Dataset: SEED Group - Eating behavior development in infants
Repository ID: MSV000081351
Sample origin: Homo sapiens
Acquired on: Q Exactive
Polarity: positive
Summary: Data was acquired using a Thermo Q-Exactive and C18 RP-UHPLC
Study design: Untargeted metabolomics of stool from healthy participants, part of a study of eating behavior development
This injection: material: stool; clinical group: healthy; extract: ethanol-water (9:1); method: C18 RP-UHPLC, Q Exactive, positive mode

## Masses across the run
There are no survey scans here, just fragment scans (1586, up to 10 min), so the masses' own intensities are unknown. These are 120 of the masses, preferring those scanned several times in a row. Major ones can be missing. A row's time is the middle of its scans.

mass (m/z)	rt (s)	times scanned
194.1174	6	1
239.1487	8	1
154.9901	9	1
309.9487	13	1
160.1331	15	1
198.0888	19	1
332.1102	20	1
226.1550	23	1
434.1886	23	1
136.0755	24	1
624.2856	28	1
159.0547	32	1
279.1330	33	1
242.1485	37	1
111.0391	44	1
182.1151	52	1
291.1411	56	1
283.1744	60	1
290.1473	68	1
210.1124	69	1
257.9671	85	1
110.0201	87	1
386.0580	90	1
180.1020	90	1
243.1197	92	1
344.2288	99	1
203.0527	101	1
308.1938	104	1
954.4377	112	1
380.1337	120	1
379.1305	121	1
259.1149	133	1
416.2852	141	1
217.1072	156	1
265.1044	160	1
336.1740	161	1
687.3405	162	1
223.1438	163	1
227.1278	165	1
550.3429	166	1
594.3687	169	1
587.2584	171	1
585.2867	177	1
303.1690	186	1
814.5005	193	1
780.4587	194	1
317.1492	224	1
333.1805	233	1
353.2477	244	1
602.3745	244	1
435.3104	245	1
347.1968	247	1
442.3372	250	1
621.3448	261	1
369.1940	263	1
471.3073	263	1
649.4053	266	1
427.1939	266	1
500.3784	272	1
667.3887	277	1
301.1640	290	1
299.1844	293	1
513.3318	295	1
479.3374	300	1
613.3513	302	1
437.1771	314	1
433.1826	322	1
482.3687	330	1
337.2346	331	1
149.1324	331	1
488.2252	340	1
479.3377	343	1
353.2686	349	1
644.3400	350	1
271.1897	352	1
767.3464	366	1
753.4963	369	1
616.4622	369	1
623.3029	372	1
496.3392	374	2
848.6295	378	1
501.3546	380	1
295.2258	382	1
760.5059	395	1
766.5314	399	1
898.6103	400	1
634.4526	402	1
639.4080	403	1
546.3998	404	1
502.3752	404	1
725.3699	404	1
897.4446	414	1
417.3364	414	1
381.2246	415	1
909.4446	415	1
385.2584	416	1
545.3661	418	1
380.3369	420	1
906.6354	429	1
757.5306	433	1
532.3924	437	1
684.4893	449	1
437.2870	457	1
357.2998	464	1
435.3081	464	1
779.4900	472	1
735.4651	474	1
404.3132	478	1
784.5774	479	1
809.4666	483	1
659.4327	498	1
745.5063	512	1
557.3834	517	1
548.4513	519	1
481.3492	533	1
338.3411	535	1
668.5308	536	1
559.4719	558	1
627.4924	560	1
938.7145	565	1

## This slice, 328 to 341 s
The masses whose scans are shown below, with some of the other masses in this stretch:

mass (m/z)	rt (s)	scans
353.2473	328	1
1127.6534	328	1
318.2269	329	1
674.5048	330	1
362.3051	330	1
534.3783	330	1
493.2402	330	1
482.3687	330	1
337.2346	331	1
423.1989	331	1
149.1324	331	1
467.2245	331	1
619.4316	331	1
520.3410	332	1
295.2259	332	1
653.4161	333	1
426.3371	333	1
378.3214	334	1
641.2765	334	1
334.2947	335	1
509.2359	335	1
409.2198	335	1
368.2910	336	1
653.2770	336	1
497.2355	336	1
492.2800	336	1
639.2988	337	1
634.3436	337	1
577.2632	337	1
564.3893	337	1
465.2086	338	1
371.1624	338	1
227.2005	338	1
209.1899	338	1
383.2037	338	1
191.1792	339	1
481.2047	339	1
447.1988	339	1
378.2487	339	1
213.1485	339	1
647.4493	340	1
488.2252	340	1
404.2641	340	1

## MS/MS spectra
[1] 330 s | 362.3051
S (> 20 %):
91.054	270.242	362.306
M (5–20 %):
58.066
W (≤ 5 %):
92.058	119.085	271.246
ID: Ion formula C23H40NO2+; adduct and structure open. Estimated probability 1.00.
Fragment ions: 58.066: C3H8N+; 91.054: C7H7+; 119.085: C9H11+; 270.242: C16H32NO2+ loss of C7H8; 362.306: C23H40NO2+ (precursor)

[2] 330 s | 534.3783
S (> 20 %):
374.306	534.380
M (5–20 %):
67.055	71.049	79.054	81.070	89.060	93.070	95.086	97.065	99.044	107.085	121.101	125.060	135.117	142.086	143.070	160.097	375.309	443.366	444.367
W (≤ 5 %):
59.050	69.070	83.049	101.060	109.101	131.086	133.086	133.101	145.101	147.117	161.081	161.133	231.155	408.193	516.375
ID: Best ion formula, uncertain: C31H52NO6+. Estimated probability 0.60.
Fragment ions: 59.050: C3H7O+; 67.055: C5H7+; 69.070: C5H9+; 71.049: C4H7O+; 79.054: C6H7+; 81.070: C6H9+; 93.070: C7H9+; 95.086: C7H11+; 97.065: C6H9O+; 99.044: C5H7O2+; 101.060: C5H9O2+; 107.085: C8H11+; 109.101: C8H13+; 121.101: C9H13+; 125.060: C7H9O2+; 131.086: C10H11+; 135.117: C10H15+; 142.086: C7H12NO2+; 143.070: C7H11O3+; 160.097: C7H14NO3+; 374.306: C24H40NO2+; 534.380: C31H52NO6+ (precursor)

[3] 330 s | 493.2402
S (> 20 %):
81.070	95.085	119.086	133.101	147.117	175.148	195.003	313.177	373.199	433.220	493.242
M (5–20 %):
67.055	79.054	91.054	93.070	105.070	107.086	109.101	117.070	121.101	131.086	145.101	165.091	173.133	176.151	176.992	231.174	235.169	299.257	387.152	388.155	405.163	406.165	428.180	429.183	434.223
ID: Likely formula C24H38O9 ([M+Na]+, ion C24H38NaO9+). Estimated probability 0.90.
Fragment ions: 67.055: C5H7+; 79.054: C6H7+; 81.070: C6H9+; 91.054: C7H7+; 93.070: C7H9+; 95.085: C7H11+; 105.070: C8H9+; 107.086: C8H11+; 109.101: C8H13+; 117.070: C9H9+; 119.086: C9H11+; 121.101: C9H13+; 131.086: C10H11+; 145.101: C11H13+; 147.117: C11H15+; 165.091: C10H13O2+; 173.133: C13H17+; 175.148: C13H19+; 231.174: C16H23O+; 235.169: C15H23O2+; 299.257: C18H35O3+; 313.177: C18H26NaO3+; 373.199: C20H30NaO5+; 433.220: C22H34NaO7+ loss of C2H4O2; 493.242: C24H38NaO9+ (precursor)

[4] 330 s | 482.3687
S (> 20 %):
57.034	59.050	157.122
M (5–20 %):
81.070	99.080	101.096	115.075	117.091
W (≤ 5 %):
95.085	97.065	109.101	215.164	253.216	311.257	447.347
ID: Likely formula C24H48O8 ([M+NH4]+, ion C24H52NO8+). Estimated probability 0.88.
Fragment ions: 57.034: C3H5O+; 59.050: C3H7O+; 81.070: C6H9+; 95.085: C7H11+; 99.080: C6H11O+; 101.096: C6H13O+; 115.075: C6H11O2+; 117.091: C6H13O2+; 157.122: C9H17O2+; 215.164: C12H23O3+; 253.216: C16H29O2+
Chance of each structure for C24H48O8 [M+NH4]+: C=CCOCC(C)OCC(C)OCC(C)OCC(C)OCC(C)OCC(C)OCC(C)O (in silico), p=10%; 1,5,9,13,17,21,25,29-octaoxacyclodotriacontane, C1COCCCOCCCOCCCOCCCOCCCOCCCOCCCOC1, p=8%; none of these, p=82%

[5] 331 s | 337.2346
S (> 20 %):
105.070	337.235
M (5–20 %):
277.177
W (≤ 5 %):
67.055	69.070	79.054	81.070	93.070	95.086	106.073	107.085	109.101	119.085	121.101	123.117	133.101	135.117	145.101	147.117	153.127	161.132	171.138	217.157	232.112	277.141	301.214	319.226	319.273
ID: Likely formula C18H34O4 ([M+Na]+, ion C18H34NaO4+). A better scan would help confirm this. Estimated probability 0.74.
Fragment ions: 67.055: C5H7+; 69.070: C5H9+; 79.054: C6H7+; 81.070: C6H9+; 93.070: C7H9+; 95.086: C7H11+; 105.070: C8H9+; 107.085: C8H11+; 135.117: C10H15+; 147.117: C11H15+; 171.138: C10H19O2+; 277.177: C15H26NaO3+ loss of C3H8O; 337.235: C18H34NaO4+ (precursor)

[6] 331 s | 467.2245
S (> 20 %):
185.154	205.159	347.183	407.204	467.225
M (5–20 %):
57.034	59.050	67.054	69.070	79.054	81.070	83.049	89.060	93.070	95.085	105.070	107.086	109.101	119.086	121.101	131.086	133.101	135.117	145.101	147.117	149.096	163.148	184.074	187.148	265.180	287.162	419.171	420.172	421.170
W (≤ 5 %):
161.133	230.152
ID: Likely formula C22H36O9 ([M+Na]+, ion C22H36NaO9+). Estimated probability 0.87.
Fragment ions: 57.034: C3H5O+; 59.050: C3H7O+; 67.054: C5H7+; 69.070: C5H9+; 79.054: C6H7+; 81.070: C6H9+; 83.049: C5H7O+; 89.060: C4H9O2+; 93.070: C7H9+; 95.085: C7H11+; 105.070: C8H9+; 107.086: C8H11+; 109.101: C8H13+; 119.086: C9H11+; 121.101: C9H13+; 131.086: C10H11+; 135.117: C10H15+; 145.101: C11H13+; 147.117: C11H15+; 149.096: C10H13O+; 161.133: C12H17+; 163.148: C12H19+; 185.154: C11H21O2+; 187.148: C14H19+; 205.159: C14H21O+; 265.180: C16H25O3+; 287.162: C16H24NaO3+; 347.183: C18H28NaO5+; 407.204: C20H32NaO7+ loss of C2H4O2; 467.225: C22H36NaO9+ (precursor)

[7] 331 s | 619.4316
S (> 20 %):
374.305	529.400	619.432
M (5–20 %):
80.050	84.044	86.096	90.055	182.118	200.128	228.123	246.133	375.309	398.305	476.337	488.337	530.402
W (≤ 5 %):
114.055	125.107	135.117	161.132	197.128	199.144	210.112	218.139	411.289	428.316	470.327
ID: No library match. Tentative formulas, best first: C35H59N2O7+ 0.66. Assuming C35H59N2O7+: fragment formulas: 529.400 C32H53N2O4+, 488.337 C29H46NO5+, 476.337 C28H46NO5+, 428.316 C27H42NO3+, 411.289 C27H39O3+, 398.305 C26H40NO2+, 374.305 C24H40NO2+, 246.133 C11H20NO5+, 228.123 C11H18NO4+, 200.128 C10H18NO3+, 199.144 C10H19N2O2+, 182.118 C10H16NO2+, 161.132 C12H17+, 125.107 C7H13N2+, 90.055 C3H8NO2+, 86.096 C5H12N+, 84.044 C4H6NO+, 80.050 C5H6N+.

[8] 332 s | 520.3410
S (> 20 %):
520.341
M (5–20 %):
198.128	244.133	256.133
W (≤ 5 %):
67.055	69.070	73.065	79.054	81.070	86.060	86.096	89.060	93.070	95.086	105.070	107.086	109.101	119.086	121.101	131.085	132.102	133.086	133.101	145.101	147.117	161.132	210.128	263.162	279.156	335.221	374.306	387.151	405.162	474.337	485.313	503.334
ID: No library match. No confident formula. Losses from the precursor: CH2O2 to 474.337. Fragments with one fitting formula: 161.132 C12H17+, 147.117 C11H15+, 145.101 C11H13+, 132.102 C6H14NO2+, 131.085 C10H11+, 121.101 C9H13+, 119.086 C9H11+, 109.101 C8H13+, 107.086 C8H11+, 105.070 C8H9+, 95.086 C7H11+, 93.070 C7H9+, 89.060 C4H9O2+, 86.096 C5H12N+, 86.060 C4H8NO+, 81.070 C6H9+, 79.054 C6H7+, 73.065 C4H9O+, 69.070 C5H9+, 67.055 C5H7+.

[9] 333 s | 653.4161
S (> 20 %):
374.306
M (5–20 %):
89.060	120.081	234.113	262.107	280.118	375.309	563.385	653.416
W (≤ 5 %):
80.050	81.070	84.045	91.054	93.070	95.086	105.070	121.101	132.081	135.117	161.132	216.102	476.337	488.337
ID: Best ion formula, uncertain: C38H57N2O7+. Estimated probability 0.55.
Fragment ions: 81.070: C6H9+; 84.045: C4H6NO+; 91.054: C7H7+; 120.081: C8H10N+; 132.081: C9H10N+; 234.113: C13H16NO3+; 262.107: C14H16NO4+; 280.118: C14H18NO5+; 374.306: C24H40NO2+; 488.337: C29H46NO5+; 563.385: C35H51N2O4+ loss of C3H6O3; 653.416: C38H57N2O7+ (precursor)

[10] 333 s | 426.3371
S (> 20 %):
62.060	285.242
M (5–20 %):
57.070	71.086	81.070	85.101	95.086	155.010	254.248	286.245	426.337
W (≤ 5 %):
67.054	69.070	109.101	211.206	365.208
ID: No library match. No confident formula. Fragments with one fitting formula: 95.086 C7H11+, 85.101 C6H13+, 81.070 C6H9+, 71.086 C5H11+, 62.060 C2H8NO+, 57.070 C4H9+.

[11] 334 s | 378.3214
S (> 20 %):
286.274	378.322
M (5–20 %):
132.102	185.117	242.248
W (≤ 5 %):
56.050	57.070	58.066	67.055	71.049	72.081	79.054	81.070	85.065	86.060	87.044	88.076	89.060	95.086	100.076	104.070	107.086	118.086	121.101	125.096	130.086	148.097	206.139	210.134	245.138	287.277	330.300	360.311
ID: Ion formula C20H44NO5+; adduct and structure open. Estimated probability 0.97.
Fragment ions: 57.070: C4H9+; 58.066: C3H8N+; 72.081: C4H10N+; 79.054: C6H7+; 81.070: C6H9+; 85.065: C5H9O+; 86.060: C4H8NO+; 87.044: C4H7O2+; 88.076: C4H10NO+; 95.086: C7H11+; 100.076: C5H10NO+; 107.086: C8H11+; 118.086: C5H12NO2+; 125.096: C8H13O+; 132.102: C6H14NO2+; 185.117: C10H17O3+; 206.139: C9H20NO4+; 210.134: C8H20NO5+; 242.248: C15H32NO+; 286.274: C17H36NO2+ loss of C3H8O3; 330.300: C19H40NO3+ loss of CH4O2; 360.311: C20H42NO4+ loss of H2O; 378.322: C20H44NO5+ (precursor)

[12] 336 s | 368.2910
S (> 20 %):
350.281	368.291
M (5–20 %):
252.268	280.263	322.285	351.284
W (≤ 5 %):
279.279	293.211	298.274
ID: Likely formula C20H37N3O3 ([M+H]+, ion C20H38N3O3+). Estimated probability 0.93.
Fragment ions: 252.268: C17H34N+; 279.279: C18H35N2+ loss of C2H3NO3; 280.263: C18H34NO+ loss of C2H4N2O2; 322.285: C19H36N3O+ loss of CH2O2; 350.281: C20H36N3O2+ loss of H2O; 368.291: C20H38N3O3+ (precursor)

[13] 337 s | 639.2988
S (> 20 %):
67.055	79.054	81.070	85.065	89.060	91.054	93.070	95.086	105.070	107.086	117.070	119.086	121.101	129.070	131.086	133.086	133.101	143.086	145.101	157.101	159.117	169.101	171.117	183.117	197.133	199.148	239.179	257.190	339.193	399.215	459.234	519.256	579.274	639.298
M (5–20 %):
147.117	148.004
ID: Likely formula C30H48O13 ([M+Na]+, ion C30H48NaO13+). This ion alone may not settle the call. Estimated probability 0.91.
Fragment ions: 67.055: C5H7+; 79.054: C6H7+; 81.070: C6H9+; 85.065: C5H9O+; 89.060: C4H9O2+; 91.054: C7H7+; 93.070: C7H9+; 95.086: C7H11+; 105.070: C8H9+; 107.086: C8H11+; 117.070: C9H9+; 119.086: C9H11+; 121.101: C9H13+; 129.070: C10H9+; 131.086: C10H11+; 143.086: C11H11+; 145.101: C11H13+; 147.117: C11H15+; 157.101: C12H13+; 159.117: C12H15+; 169.101: C13H13+; 171.117: C13H15+; 183.117: C14H15+; 197.133: C15H17+; 199.148: C15H19+; 239.179: C18H23+; 257.190: C18H25O+; 339.193: C20H28NaO3+; 399.215: C22H32NaO5+; 459.234: C24H36NaO7+; 639.298: C30H48NaO13+ (precursor)

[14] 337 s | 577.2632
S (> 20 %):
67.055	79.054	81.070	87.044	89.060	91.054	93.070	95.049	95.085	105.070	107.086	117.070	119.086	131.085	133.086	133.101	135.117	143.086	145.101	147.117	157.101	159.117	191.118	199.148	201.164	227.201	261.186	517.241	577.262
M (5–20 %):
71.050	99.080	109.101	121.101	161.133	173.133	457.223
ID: Likely formula C28H42O11 ([M+Na]+, ion C28H42NaO11+). Estimated probability 0.91.
Fragment ions: 67.055: C5H7+; 71.050: C4H7O+; 79.054: C6H7+; 81.070: C6H9+; 87.044: C4H7O2+; 89.060: C4H9O2+; 91.054: C7H7+; 93.070: C7H9+; 95.049: C6H7O+; 95.085: C7H11+; 99.080: C6H11O+; 105.070: C8H9+; 107.086: C8H11+; 109.101: C8H13+; 117.070: C9H9+; 119.086: C9H11+; 121.101: C9H13+; 131.085: C10H11+; 135.117: C10H15+; 143.086: C11H11+; 145.101: C11H13+; 147.117: C11H15+; 157.101: C12H13+; 159.117: C12H15+; 161.133: C12H17+; 173.133: C13H17+; 199.148: C15H19+; 201.164: C15H21+; 227.201: C14H27O2+; 261.186: C17H25O2+; 457.223: C26H33O7+; 517.241: C26H38NaO9+ loss of C2H4O2; 577.262: C28H42NaO11+ (precursor)

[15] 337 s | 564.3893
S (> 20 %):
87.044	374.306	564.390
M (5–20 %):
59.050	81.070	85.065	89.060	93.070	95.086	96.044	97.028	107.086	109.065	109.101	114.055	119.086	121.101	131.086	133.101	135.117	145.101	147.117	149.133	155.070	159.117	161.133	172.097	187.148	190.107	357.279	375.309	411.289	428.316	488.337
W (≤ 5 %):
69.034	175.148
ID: Best ion formula, uncertain: C32H54NO7+. Estimated probability 0.76.
Fragment ions: 59.050: C3H7O+; 69.034: C4H5O+; 81.070: C6H9+; 85.065: C5H9O+; 87.044: C4H7O2+; 93.070: C7H9+; 95.086: C7H11+; 96.044: C5H6NO+; 97.028: C5H5O2+; 107.086: C8H11+; 109.065: C7H9O+; 109.101: C8H13+; 114.055: C5H8NO2+; 119.086: C9H11+; 121.101: C9H13+; 131.086: C10H11+; 135.117: C10H15+; 145.101: C11H13+; 147.117: C11H15+; 149.133: C11H17+; 155.070: C8H11O3+; 159.117: C12H15+; 161.133: C12H17+; 172.097: C8H14NO3+; 175.148: C13H19+; 187.148: C14H19+; 190.107: C8H16NO4+; 357.279: C24H37O2+; 374.306: C24H40NO2+; 428.316: C27H42NO3+; 488.337: C29H46NO5+ loss of C3H8O2; 564.390: C32H54NO7+ (precursor)

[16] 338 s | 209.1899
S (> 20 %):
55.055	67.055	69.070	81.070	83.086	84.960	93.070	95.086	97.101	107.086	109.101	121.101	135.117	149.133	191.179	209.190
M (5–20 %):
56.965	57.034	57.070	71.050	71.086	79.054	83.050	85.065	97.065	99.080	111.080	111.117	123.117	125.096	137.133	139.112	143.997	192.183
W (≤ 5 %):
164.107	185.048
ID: Ion formula C14H25O+; adduct and structure open. Estimated probability 1.00. Class: Fatty Acyls.
Fragment ions: 55.055: C4H7+; 57.034: C3H5O+; 57.070: C4H9+; 67.055: C5H7+; 69.070: C5H9+; 71.050: C4H7O+; 71.086: C5H11+; 79.054: C6H7+; 81.070: C6H9+; 83.050: C5H7O+; 83.086: C6H11+; 85.065: C5H9O+; 93.070: C7H9+; 95.086: C7H11+; 97.065: C6H9O+; 97.101: C7H13+; 99.080: C6H11O+; 107.086: C8H11+; 109.101: C8H13+; 111.080: C7H11O+ loss of C7H14; 111.117: C8H15+ loss of C6H10O; 121.101: C9H13+ loss of C5H12O; 123.117: C9H15+ loss of C5H10O; 125.096: C8H13O+ loss of C6H12; 135.117: C10H15+ loss of C4H10O; 137.133: C10H17+ loss of C4H8O; 139.112: C9H15O+ loss of C5H10; 149.133: C11H17+ loss of C3H8O; 191.179: C14H23+ loss of H2O; 209.190: C14H25O+ (precursor)

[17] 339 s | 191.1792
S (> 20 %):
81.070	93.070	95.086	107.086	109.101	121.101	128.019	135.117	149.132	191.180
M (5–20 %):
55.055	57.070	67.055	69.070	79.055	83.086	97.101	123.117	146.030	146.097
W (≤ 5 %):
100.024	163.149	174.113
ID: Ion formula C14H23+; adduct and structure open. Estimated probability 1.00.
Fragment ions: 55.055: C4H7+; 57.070: C4H9+; 67.055: C5H7+; 69.070: C5H9+; 79.055: C6H7+; 81.070: C6H9+; 83.086: C6H11+; 93.070: C7H9+ loss of C7H14; 95.086: C7H11+ loss of C7H12; 97.101: C7H13+ loss of C7H10; 107.086: C8H11+ loss of C6H12; 109.101: C8H13+ loss of C6H10; 121.101: C9H13+ loss of C5H10; 123.117: C9H15+ loss of C5H8; 135.117: C10H15+ loss of C4H8; 149.132: C11H17+ loss of C3H6; 163.149: C12H19+ loss of C2H4; 191.180: C14H23+ (precursor)

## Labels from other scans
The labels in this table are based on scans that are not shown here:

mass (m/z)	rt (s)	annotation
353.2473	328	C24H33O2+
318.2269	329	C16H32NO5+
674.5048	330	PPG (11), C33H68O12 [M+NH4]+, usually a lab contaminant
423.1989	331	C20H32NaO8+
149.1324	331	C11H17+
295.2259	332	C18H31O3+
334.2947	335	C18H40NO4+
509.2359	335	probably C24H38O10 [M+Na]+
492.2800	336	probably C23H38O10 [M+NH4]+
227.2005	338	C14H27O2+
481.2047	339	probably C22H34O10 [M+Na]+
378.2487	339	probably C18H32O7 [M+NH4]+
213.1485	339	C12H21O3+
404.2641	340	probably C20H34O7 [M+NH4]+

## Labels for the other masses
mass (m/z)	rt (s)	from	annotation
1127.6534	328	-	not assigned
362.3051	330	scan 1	C23H40NO2+
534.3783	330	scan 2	tentatively C31H52NO6+
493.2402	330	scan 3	probably C24H38O9 [M+Na]+
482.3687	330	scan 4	probably C24H48O8 [M+NH4]+
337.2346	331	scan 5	probably C18H34O4 [M+Na]+
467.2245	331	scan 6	probably C22H36O9 [M+Na]+
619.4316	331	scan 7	not assigned
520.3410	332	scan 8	not assigned
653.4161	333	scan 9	tentatively C38H57N2O7+
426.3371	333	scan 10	not assigned
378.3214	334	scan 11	C20H44NO5+
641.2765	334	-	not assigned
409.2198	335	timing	probably [M+Na]+ of the molecule that gives 404.2641 (C20H34O7)
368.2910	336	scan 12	probably C20H37N3O3 [M+H]+
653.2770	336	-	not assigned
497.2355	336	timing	probably [M+Na]+ of the molecule that gives 492.2800 (C23H38O10)
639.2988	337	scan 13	probably C30H48O13 [M+Na]+
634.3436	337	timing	probably [M+NH4]+ of the molecule that gives 639.2988 (C30H48O13)
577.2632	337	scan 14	probably C28H42O11 [M+Na]+
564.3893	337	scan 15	tentatively C32H54NO7+
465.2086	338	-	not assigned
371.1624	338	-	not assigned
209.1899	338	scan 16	C14H25O+
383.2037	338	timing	probably [M+Na]+ of the molecule that gives 378.2487 (C18H32O7)
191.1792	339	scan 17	C14H23+
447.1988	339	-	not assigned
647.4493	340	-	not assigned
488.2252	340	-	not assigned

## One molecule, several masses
- At 336 s, 2 masses probably come from one molecule, C23H38O10: 492.2800 [M+NH4]+ and 497.2355 [M+Na]+.
- At 337 s, 2 masses probably come from one molecule, C30H48O13: 639.2988 [M+Na]+ and 634.3436 [M+NH4]+.
- At 339 s, 2 masses probably come from one molecule, C18H32O7: 378.2487 [M+NH4]+ and 383.2037 [M+Na]+.
- At 340 s, 2 masses probably come from one molecule, C20H34O7: 404.2641 [M+NH4]+ and 409.2198 [M+Na]+.